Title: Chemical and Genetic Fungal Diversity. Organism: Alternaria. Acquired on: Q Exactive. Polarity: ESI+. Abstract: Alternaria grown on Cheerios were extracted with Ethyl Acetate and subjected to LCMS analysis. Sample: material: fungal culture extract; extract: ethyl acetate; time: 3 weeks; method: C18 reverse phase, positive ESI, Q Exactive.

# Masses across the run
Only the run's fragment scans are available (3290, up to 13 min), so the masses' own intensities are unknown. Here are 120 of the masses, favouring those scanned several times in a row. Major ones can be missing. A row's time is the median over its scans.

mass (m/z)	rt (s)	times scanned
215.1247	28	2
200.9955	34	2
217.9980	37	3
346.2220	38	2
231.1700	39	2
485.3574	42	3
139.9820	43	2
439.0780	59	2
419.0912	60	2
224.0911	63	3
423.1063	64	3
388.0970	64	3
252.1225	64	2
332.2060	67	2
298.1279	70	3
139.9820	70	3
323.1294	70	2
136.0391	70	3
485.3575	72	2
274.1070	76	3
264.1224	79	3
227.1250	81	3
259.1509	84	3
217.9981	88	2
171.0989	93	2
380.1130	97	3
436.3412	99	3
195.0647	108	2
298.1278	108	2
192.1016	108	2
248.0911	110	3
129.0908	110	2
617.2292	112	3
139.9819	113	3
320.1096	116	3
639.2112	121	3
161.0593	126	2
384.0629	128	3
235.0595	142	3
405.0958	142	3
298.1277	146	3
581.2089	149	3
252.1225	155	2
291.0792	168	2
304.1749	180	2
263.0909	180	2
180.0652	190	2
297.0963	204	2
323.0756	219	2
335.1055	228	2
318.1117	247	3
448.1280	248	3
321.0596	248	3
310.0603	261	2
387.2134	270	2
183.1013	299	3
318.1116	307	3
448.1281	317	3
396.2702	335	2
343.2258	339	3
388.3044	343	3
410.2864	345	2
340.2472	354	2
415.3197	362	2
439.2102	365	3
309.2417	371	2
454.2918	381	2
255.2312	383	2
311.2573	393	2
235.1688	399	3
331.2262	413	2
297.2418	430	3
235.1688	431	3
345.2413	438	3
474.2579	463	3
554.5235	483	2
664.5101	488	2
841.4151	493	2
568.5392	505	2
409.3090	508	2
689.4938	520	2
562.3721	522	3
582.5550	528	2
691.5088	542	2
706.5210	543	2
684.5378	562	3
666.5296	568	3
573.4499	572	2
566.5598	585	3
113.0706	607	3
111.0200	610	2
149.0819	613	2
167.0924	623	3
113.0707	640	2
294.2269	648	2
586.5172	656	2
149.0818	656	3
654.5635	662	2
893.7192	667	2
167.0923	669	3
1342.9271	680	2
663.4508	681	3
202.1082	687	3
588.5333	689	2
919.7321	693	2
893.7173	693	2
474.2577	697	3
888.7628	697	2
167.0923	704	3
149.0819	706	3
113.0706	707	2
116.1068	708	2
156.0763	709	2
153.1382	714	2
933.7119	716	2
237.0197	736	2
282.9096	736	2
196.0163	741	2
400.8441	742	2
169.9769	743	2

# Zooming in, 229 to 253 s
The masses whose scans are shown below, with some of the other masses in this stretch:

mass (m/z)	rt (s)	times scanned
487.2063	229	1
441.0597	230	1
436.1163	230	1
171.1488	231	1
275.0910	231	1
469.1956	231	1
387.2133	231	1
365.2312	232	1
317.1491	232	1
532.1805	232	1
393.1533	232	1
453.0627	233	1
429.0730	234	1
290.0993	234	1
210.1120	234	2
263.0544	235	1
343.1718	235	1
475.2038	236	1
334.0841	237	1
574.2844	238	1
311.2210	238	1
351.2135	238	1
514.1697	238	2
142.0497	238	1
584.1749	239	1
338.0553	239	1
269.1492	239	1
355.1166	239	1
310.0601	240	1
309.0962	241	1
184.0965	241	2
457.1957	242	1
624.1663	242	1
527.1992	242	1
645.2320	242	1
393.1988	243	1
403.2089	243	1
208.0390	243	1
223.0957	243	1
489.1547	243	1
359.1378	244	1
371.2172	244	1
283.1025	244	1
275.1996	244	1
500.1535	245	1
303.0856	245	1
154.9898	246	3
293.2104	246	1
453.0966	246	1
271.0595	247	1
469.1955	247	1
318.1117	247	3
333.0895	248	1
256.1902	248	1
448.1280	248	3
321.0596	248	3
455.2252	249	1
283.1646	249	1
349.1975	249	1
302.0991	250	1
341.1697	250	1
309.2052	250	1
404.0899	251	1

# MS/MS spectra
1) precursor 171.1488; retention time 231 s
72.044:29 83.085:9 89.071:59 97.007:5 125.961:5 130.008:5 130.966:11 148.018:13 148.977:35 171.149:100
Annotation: Tentatively 3-Cyclohexyl-1,1-dimethylurea, CN(C)C(=O)NC1CCCCC1 or a related isomer (C9H18N2O, [M+H]+).
Peak formulas, by exact mass: 72.044 C3H6NO+ (C6H13N lost); 83.085 C6H11+ (C3H8N2O lost); 89.071 C3H9N2O+ (C6H10 lost); 171.149 C9H19N2O+ precursor
Structure candidates for C9H18N2O [M+H]+, most likely first: 3-Cyclohexyl-1,1-dimethylurea, CN(C)C(=O)NC1CCCCC1, p=0.48; not listed, p=0.52

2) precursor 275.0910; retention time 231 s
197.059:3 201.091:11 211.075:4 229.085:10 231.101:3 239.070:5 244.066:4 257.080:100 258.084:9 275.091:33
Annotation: Composition C15H15O5+; not identified further.
Peak formulas, by exact mass: 201.091 C13H13O2+ (C2H2O3 lost); 211.075 C14H11O2+ (CH2O2 + H2O lost); 229.085 C14H13O3+ (CH2O2 lost); 239.070 C15H11O3+ (2 H2O lost); 257.080 C15H13O4+ (H2O lost); 275.091 C15H15O5+ precursor

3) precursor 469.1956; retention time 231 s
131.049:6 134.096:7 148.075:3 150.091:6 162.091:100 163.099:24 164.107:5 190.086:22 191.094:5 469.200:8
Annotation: Tentative composition C25H29N2O7+. A better scan would help confirm this.
Peak formulas, by exact mass: 131.049 C9H7O+; 134.096 C9H12N+; 150.091 C9H12NO+; 162.091 C10H12NO+; 163.099 C10H13NO+•; 164.107 C10H14NO+; 190.086 C11H12NO2+; 469.200 C25H29N2O7+ precursor

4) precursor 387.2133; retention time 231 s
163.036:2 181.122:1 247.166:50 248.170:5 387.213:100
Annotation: Ion C21H32NaO5+, likely [M+Na]+ of C21H32O5; structure open.
Peak formulas, by exact mass: 247.166 C14H24NaO2+; 387.213 C21H32NaO5+ precursor
Structure candidates for C21H32O5 [M+Na]+, most likely first: Talarolutin B, CC1CC(=O)C2=C(O1)OC1(C)CCC3C(C)(C)C(O)CC(O)C3(C)C1C2, p=0.22; Tricycloalternarene 6a, CC(CCC(O)C(C)(C)O)C1=CCC2(C)OC3=C(CC12)C(=O)CCC3O, p=0.11; Tricycloalternarene E, CC(CO)CCCC(C)C1=CCC2(C)OC3=C(CC12O)C(=O)C(O)CC3, p=0.11; Tricycloalternarene 6b, CC(CCC(O)C(C)(C)O)C1=CCC2(C)OC3=C(CC12)C(=O)C(O)CC3, p=0.08; not listed, p=0.48

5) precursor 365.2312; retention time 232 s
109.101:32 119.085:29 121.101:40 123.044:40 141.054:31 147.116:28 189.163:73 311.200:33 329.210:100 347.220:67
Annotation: Appears at about the same time as scan 4, and the two masses fit one molecule, C21H32O5, as [M+Na]+ there and [M+H]+ here. So this ion is probably C21H33O5+.
Peak formulas, by exact mass: 109.101 C8H13+; 119.085 C9H11+; 123.044 C7H7O2+; 141.054 C7H9O3+; 147.116 C11H15+; 189.163 C14H21+; 311.200 C21H27O2+ (3 H2O lost); 329.210 C21H29O3+ (2 H2O lost); 347.220 C21H31O4+ (H2O lost)

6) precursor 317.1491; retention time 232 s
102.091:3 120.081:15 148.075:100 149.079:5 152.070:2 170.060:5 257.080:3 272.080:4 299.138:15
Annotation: Tentative composition C17H21N2O4+.
Peak formulas, by exact mass: 120.081 C8H10N+; 148.075 C9H10NO+; 170.060 C11H8NO+; 299.138 C17H19N2O3+ (H2O lost)

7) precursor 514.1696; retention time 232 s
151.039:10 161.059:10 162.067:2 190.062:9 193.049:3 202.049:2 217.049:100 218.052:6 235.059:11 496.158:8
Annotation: Composition C26H28NO10+; not identified further.
Peak formulas, by exact mass: 151.039 C8H7O3+; 161.059 C10H9O2+; 217.049 C12H9O4+; 235.059 C12H11O5+; 496.158 C26H26NO9+ (H2O lost)

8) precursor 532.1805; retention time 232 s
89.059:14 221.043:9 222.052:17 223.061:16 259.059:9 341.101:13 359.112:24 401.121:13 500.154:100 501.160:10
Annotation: Tentative composition C26H30NO11+.
Peak formulas, by exact mass: 89.059 C4H9O2+; 221.043 C11H9O5+; 222.052 C11H10O5+•; 223.061 C11H11O5+; 259.059 C14H11O5+; 341.101 C19H17O6+; 359.112 C19H19O7+; 500.154 C25H26NO10+ (CH4O lost)

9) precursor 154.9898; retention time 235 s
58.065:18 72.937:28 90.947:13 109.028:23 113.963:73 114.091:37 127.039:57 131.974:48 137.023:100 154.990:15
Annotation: Probably not a sample metabolite as such: iron adduct ion, FeC4H7N2O+. A better scan would help confirm this.

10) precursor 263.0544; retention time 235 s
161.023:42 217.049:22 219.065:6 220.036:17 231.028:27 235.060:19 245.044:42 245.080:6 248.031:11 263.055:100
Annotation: Composition C13H11O6+; not identified further.
Peak formulas, by exact mass: 161.023 C9H5O3+; 217.049 C12H9O4+ (CH2O2 lost); 219.065 C12H11O4+ (CO2 lost); 220.036 C11H8O5+•; 231.028 C12H7O5+ (CH4O lost); 235.060 C12H11O5+ (CO lost); 245.044 C13H9O5+ (H2O lost); 248.031 C12H8O6+•; 263.055 C13H11O6+ precursor

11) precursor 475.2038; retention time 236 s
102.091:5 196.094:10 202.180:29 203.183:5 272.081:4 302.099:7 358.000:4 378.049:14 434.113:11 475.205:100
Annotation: Small ions: 102.091 C5H12NO+. No formula scored well. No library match.

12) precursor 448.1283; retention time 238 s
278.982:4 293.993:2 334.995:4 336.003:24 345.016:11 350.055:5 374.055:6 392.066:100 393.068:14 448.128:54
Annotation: Reads as metal adduct ion.

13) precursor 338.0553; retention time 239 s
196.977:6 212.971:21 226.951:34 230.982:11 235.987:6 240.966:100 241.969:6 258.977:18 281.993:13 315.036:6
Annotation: Reads as inorganic or metal-containing ion.

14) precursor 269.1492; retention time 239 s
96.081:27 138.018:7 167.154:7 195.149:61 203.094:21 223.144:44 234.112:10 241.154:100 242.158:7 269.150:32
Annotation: Composition C13H21N2O4+; not identified further.
Peak formulas, by exact mass: 96.081 C6H10N+; 138.018 C6H4NO3+; 167.154 C10H19N2+; 195.149 C11H19N2O+ (C2H2O3 lost); 203.094 C12H13NO2+•; 223.144 C12H19N2O2+ (CH2O2 lost); 234.112 C13H16NO3+ (H2O + NH3 lost); 241.154 C12H21N2O3+ (CO lost); 269.150 C13H21N2O4+ precursor

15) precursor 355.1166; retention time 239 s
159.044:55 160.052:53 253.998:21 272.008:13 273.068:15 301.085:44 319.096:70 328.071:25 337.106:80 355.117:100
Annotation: Composition C20H19O6+; not identified further.
Peak formulas, by exact mass: 159.044 C10H7O2+; 160.052 C10H8O2+•; 301.085 C20H13O3+ (3 H2O lost); 319.096 C20H15O4+ (2 H2O lost); 337.106 C20H17O5+ (H2O lost); 355.117 C20H19O6+ precursor

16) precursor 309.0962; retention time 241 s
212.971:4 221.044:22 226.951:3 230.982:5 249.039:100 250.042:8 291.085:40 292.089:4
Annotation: Composition C15H17O7+; not identified further.
Peak formulas, by exact mass: 221.044 C11H9O5+ (C4H8O2 lost); 249.039 C12H9O6+ (C3H8O lost); 291.085 C15H15O6+ (H2O lost)

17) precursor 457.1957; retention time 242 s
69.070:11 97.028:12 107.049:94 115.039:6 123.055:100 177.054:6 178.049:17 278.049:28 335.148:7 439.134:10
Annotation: Tentative composition C24H29N2O7+. A better scan would help confirm this.
Peak formulas, by exact mass: 69.070 C5H9+; 97.028 C5H5O2+; 107.049 C7H7O+; 115.039 C5H7O3+; 123.055 C6H7N2O+; 177.054 C10H9O3+; 178.049 C9H8NO3+; 335.148 C18H23O6+

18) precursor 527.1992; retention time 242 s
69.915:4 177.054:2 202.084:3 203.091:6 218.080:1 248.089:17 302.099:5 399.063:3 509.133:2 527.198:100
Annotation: Tentative composition C25H32N2NaO9+. Another ion of the same compound would help confirm this.
Peak formulas, by exact mass: 177.054 C10H9O3+; 202.084 C10H13NNaO2+; 203.091 C9H15O5+; 218.080 C12H12NO3+; 248.089 C11H15NNaO4+; 302.099 C14H17NNaO5+; 527.198 C25H32N2NaO9+ precursor

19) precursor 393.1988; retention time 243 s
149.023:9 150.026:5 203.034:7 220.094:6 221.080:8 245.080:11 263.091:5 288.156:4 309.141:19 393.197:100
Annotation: Ion C18H30N2NaO6+, likely [M+Na]+ of C18H30N2O6; structure open. A better scan would help confirm this.
Peak formulas, by exact mass: 149.023 C8H5O3+; 203.034 C11H7O4+; 220.094 C10H15NNaO3+; 221.080 C12H13O4+; 288.156 C15H23NNaO3+; 309.141 C13H22N2NaO5+ (C5H8O lost); 393.197 C18H30N2NaO6+ precursor
Structure candidates for C18H30N2O6 [M+Na]+, most likely first: CC(C)OCCOCc1ccc(OCC(O)CN(N=O)C(C)C)cc1O (in silico), p=0.06; CC(C)OCCOCc1ccc(OCC(O)CN(N=O)C(C)C)c(O)c1 (in silico), p=0.03; CC(CO)OCCOCc1ccc(OCC(O)CN(N=O)C(C)C)cc1 (in silico), p=0.03; not listed, p=0.88

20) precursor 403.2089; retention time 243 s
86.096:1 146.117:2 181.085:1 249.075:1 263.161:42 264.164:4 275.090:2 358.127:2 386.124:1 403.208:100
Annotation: Ion C21H32NaO6+, likely [M+Na]+ of C21H32O6; structure open.
Peak formulas, by exact mass: 263.161 C14H24NaO3+; 403.208 C21H32NaO6+ precursor
Structure candidates for C21H32O6 [M+Na]+, most likely first: Tricycloalterfurene C, CC(=CC1CC2(C)OC3=C(CC2O1)C(=O)CCC3O)CCC(O)C(C)(C)O, p=0.14; Tricycloalterfurene D, CC(=CC1CC2(C)OC3=C(CC2O1)C(=O)C(O)CC3)CCC(O)C(C)(C)O, p=0.13; CC1CC(=O)C2=C(O1)OC1(C)CCC3(O)C(C)(C)C(O)CC(O)C3(C)C1C2, p=0.06; not listed, p=0.67

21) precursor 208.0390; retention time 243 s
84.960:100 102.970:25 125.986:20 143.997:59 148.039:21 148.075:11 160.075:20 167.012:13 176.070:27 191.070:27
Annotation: Probably not a sample metabolite as such: calcium adduct ion, CaC7H10N3O2+.

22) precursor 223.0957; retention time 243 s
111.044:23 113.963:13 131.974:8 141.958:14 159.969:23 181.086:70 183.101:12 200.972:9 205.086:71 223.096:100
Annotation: Ion C12H15O4+, likely [M+H]+ of C12H14O4; structure open.
Peak formulas, by exact mass: 111.044 C6H7O2+; 181.086 C10H13O3+ (C2H2O lost); 205.086 C12H13O3+ (H2O lost); 223.096 C12H15O4+ precursor

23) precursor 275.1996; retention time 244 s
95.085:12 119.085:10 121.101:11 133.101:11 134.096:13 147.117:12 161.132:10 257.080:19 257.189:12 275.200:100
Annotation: Losses from the precursor: H2O to 257.189. Small ions: 161.132 C12H17+, 147.117 C11H15+, 133.101 C10H13+, 119.085 C9H11+, 95.085 C7H11+. No formula scored well. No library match.

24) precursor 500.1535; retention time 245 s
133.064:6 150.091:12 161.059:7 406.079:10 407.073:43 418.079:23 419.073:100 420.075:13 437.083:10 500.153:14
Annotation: Composition C25H26NO10+; not identified further. A better scan would help confirm this.

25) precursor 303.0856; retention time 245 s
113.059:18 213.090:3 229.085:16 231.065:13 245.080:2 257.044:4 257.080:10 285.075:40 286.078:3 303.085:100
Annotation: Ion C16H15O6+, likely [M+H]+ of C16H14O6; structure open.
Peak formulas, by exact mass: 113.059 C6H9O2+; 213.090 C14H13O2+ (C2H2O4 lost); 229.085 C14H13O3+ (C2H2O3 lost); 231.065 C13H11O4+ (C3H4O2 lost); 245.080 C14H13O4+ (C2H2O2 lost); 257.044 C14H9O5+ (C2H6O lost); 257.080 C15H13O4+ (CH2O2 lost); 285.075 C16H13O5+ (H2O lost); 303.085 C16H15O6+ precursor

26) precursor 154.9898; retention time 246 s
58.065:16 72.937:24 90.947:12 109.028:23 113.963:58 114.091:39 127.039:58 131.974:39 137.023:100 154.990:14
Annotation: Probably not a sample metabolite as such: iron adduct ion, FeC4H7N2O+. A better scan would help confirm this.

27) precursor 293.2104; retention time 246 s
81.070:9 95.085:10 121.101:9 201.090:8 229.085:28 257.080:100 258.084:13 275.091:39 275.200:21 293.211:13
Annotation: Composition C18H29O3+; not identified further. Much of the strong signal is not assigned to this ion.

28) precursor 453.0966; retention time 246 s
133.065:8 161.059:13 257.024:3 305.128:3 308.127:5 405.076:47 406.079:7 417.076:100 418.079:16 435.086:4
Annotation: Tentative composition C21H23Cl2N2O5+.
Peak formulas, by exact mass: 133.065 C9H9O+; 161.059 C10H9O2+; 308.127 C19H18NO3+; 405.076 C20H19Cl2N2O3+ (CH4O2 lost); 417.076 C21H19Cl2N2O3+ (2 H2O lost)

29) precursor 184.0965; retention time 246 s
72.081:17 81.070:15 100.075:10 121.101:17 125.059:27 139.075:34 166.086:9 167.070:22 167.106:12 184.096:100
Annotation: Ion C9H14NO3+, likely [M+H]+ of C9H13NO3; structure open.
Peak formulas, by exact mass: 72.081 C4H10N+; 81.070 C6H9+; 100.075 C5H10NO+ (C4H4O2 lost); 125.059 C7H9O2+ (C2H5NO lost); 139.075 C8H11O2+ (CH3NO lost); 166.086 C9H12NO2+ (H2O lost); 167.070 C9H11O3+ (NH3 lost); 184.096 C9H14NO3+ precursor
Structure candidates for C9H13NO3 [M+H]+, most likely first: 3-Aipta, CC(=O)C1=C(O)C(C(C)C)NC1=O, p=0.25; 5-ethyl-3-(1-hydroxyethylidene)piperidine-2,4-dione, CCC1CNC(=O)C(=C(C)O)C1=O, p=0.09; not listed, p=0.66

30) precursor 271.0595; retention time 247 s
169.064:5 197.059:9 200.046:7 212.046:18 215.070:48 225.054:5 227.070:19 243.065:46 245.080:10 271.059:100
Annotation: Composition C15H11O5+; not identified further.
Peak formulas, by exact mass: 169.064 C12H9O+; 197.059 C13H9O2+ (C2H2O3 lost); 200.046 C12H8O3+•; 212.046 C13H8O3+•; 215.070 C13H11O3+ (C2O2 lost); 225.054 C14H9O3+ (CH2O2 lost); 227.070 C14H11O3+ (CO2 lost); 243.065 C14H11O4+ (CO lost); 271.059 C15H11O5+ precursor

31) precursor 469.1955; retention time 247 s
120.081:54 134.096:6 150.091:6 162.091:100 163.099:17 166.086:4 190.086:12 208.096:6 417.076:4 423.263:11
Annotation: Ranked ion formulas (unconfirmed): C25H29N2O7+ 0.72. The first would be C25H28N2O7 as [M+H]+. Assuming C25H29N2O7+: assigned product ions: 208.096 C11H14NO3+, 190.086 C11H12NO2+, 162.091 C10H12NO+, 150.091 C9H12NO+, 134.096 C9H12N+, 120.081 C8H10N+. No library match.

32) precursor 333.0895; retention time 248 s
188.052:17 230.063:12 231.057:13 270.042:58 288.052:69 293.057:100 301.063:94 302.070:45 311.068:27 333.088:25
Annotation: Ion C16H17N2O4S+, likely [M+H]+ of C16H16N2O4S; structure open.
Peak formulas, by exact mass: 188.052 C11H10NS+; 230.063 C13H12NOS+; 293.057 C13H13N2O4S+ (C3H4 lost); 301.063 C15H13N2O3S+ (CH4O lost); 302.070 C15H14N2O3S+•; 333.088 C16H17N2O4S+ precursor

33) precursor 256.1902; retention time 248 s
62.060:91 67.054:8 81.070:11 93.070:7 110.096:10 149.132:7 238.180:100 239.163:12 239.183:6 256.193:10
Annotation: Tentatively the lipid NAE 12:2;O (C14H25NO3, [M+H]+).
Peak formulas, by exact mass: 62.060 C2H8NO+; 67.054 C5H7+; 81.070 C6H9+; 93.070 C7H9+; 110.096 C7H12N+; 149.132 C11H17+; 238.180 C14H24NO2+ (H2O lost); 239.163 C14H23O3+ (NH3 lost); 256.193 C14H26NO3+ precursor

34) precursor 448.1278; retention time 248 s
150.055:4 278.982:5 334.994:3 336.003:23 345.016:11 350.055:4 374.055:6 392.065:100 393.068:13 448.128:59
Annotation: Reads as metal adduct ion.

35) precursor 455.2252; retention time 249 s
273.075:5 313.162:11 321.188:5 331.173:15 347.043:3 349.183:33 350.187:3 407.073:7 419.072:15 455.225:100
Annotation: Ion C22H32N4NaO5+, likely [M+Na]+ of C22H32N4O5; structure open. A better scan would help confirm this.
Peak formulas, by exact mass: 273.075 C15H13O5+; 313.162 C15H22N4NaO2+; 321.188 C14H26N4NaO3+; 331.173 C15H24N4NaO3+; 349.183 C15H26N4NaO4+; 455.225 C22H32N4NaO5+ precursor
Structure candidates for C22H32N4O5 [M+Na]+, most likely first: CC(C)CC1NC(=O)C(C)N(C)C(=O)CNC(=O)C(C(O)c2ccccc2)N(C)C1=O, p=0.37; not listed, p=0.63

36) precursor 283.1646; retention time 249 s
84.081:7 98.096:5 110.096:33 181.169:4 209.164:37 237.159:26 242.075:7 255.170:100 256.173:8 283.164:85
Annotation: Ion C14H23N2O4+, likely [M+H]+ of C14H22N2O4; structure open.
Peak formulas, by exact mass: 84.081 C5H10N+; 98.096 C6H12N+; 110.096 C7H12N+; 209.164 C12H21N2O+ (C2H2O3 lost); 237.159 C13H21N2O2+ (CH2O2 lost); 255.170 C13H23N2O3+ (CO lost); 283.164 C14H23N2O4+ precursor

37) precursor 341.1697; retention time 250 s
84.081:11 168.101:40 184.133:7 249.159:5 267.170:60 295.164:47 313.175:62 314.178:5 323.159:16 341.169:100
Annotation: Ion C16H25N2O6+, likely [M+H]+ of C16H24N2O6; structure open.
Peak formulas, by exact mass: 84.081 C5H10N+; 168.101 C9H14NO2+; 184.133 C10H18NO2+; 249.159 C14H21N2O2+ (C2H4O4 lost); 267.170 C14H23N2O3+ (C2H2O3 lost); 295.164 C15H23N2O4+ (CH2O2 lost); 313.175 C15H25N2O5+ (CO lost); 323.159 C16H23N2O5+ (H2O lost); 341.169 C16H25N2O6+ precursor

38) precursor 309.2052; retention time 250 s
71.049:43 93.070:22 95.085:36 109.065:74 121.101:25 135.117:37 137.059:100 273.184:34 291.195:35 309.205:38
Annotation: Composition C18H29O4+; not identified further.
Peak formulas, by exact mass: 71.049 C4H7O+; 93.070 C7H9+; 95.085 C7H11+; 109.065 C7H9O+; 135.117 C10H15+; 137.059 C8H9O2+; 273.184 C18H25O2+ (2 H2O lost); 291.195 C18H27O3+ (H2O lost); 309.205 C18H29O4+ precursor

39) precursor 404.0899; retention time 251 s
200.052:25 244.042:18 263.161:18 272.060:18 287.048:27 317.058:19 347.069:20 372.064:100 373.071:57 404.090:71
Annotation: Formula C18H17N3O6S ([M+H]+), rings plus double bonds: 12. No structure assigned.
Peak formulas, by exact mass: 200.052 C12H10NS+; 244.042 C13H10NO2S+; 272.060 C14H12N2O2S+•; 287.048 C14H11N2O3S+; 317.058 C15H13N2O4S+ (C3H5NO2 lost); 347.069 C16H15N2O5S+ (C2H3NO lost); 372.064 C17H14N3O5S+ (CH4O lost); 373.071 C17H15N3O5S+•; 404.090 C18H18N3O6S+ precursor

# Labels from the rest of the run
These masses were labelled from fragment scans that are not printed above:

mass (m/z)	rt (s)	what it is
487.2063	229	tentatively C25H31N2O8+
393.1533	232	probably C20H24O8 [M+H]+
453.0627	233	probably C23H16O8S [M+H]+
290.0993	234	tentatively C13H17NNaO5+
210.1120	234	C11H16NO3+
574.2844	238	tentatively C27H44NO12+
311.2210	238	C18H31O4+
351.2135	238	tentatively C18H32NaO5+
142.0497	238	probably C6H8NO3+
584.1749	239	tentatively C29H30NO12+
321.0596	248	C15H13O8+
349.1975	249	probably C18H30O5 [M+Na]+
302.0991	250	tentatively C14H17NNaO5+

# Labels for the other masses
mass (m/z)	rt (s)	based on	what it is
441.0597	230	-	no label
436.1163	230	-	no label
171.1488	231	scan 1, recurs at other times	tentatively 3-Cyclohexyl-1,1-dimethylurea or an isomer, C9H18N2O [M+H]+ (perhaps background, or a peak's tail)
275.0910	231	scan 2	C15H15O5+
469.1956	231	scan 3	tentatively C25H29N2O7+
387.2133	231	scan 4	probably C21H32O5 [M+Na]+
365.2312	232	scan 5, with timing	probably [M+H]+ of the molecule that gives 387.2133 (C21H32O5)
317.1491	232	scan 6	tentatively C17H21N2O4+
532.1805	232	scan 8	tentatively C26H30NO11+
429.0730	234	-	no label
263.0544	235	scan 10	C13H11O6+
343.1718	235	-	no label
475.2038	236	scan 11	no label
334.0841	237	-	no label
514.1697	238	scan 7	C26H28NO10+
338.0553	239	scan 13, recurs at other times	probably an inorganic or metal-containing ion (perhaps background, or a peak's tail)
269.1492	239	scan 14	C13H21N2O4+
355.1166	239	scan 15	C20H19O6+
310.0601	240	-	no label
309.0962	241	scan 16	C15H17O7+
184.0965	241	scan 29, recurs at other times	probably C9H13NO3 [M+H]+ (perhaps background, or a peak's tail)
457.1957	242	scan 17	tentatively C24H29N2O7+
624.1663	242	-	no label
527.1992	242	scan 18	tentatively C25H32N2NaO9+
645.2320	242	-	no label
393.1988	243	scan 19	probably C18H30N2O6 [M+Na]+
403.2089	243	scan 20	probably C21H32O6 [M+Na]+
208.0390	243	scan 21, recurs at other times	probably a calcium adduct ion (perhaps background, or a peak's tail)
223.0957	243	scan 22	probably C12H14O4 [M+H]+
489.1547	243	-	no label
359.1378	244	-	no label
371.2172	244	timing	probably [M+H]+ of the molecule that gives 393.1988 (C18H30N2O6)
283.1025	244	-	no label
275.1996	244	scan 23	no label
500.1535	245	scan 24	probably C25H26NO10+
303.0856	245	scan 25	probably C16H14O6 [M+H]+
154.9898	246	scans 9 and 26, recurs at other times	probably an iron adduct ion (perhaps background, or a peak's tail)
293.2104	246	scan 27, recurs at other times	probably C18H29O3+ (the spectrum may be mixed) (perhaps background, or a peak's tail)
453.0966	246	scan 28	tentatively C21H23Cl2N2O5+
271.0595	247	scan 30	C15H11O5+
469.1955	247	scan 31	no label
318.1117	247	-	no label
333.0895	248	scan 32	probably C16H16N2O4S [M+H]+
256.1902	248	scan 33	tentatively NAE 12:2;O, C14H25NO3 [M+H]+
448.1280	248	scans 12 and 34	probably a metal adduct ion
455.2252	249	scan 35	probably C22H32N4O5 [M+Na]+
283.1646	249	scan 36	probably C14H22N2O4 [M+H]+
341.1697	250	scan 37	probably C16H24N2O6 [M+H]+
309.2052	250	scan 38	C18H29O4+
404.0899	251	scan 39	probably C18H17N3O6S [M+H]+

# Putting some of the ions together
- At 231 s, 2 masses probably come from one molecule, C21H32O5: 387.2133 [M+Na]+ and 365.2312 [M+H]+.
- At 243 s, 2 masses probably come from one molecule, C18H30N2O6: 393.1988 [M+Na]+ and 371.2172 [M+H]+.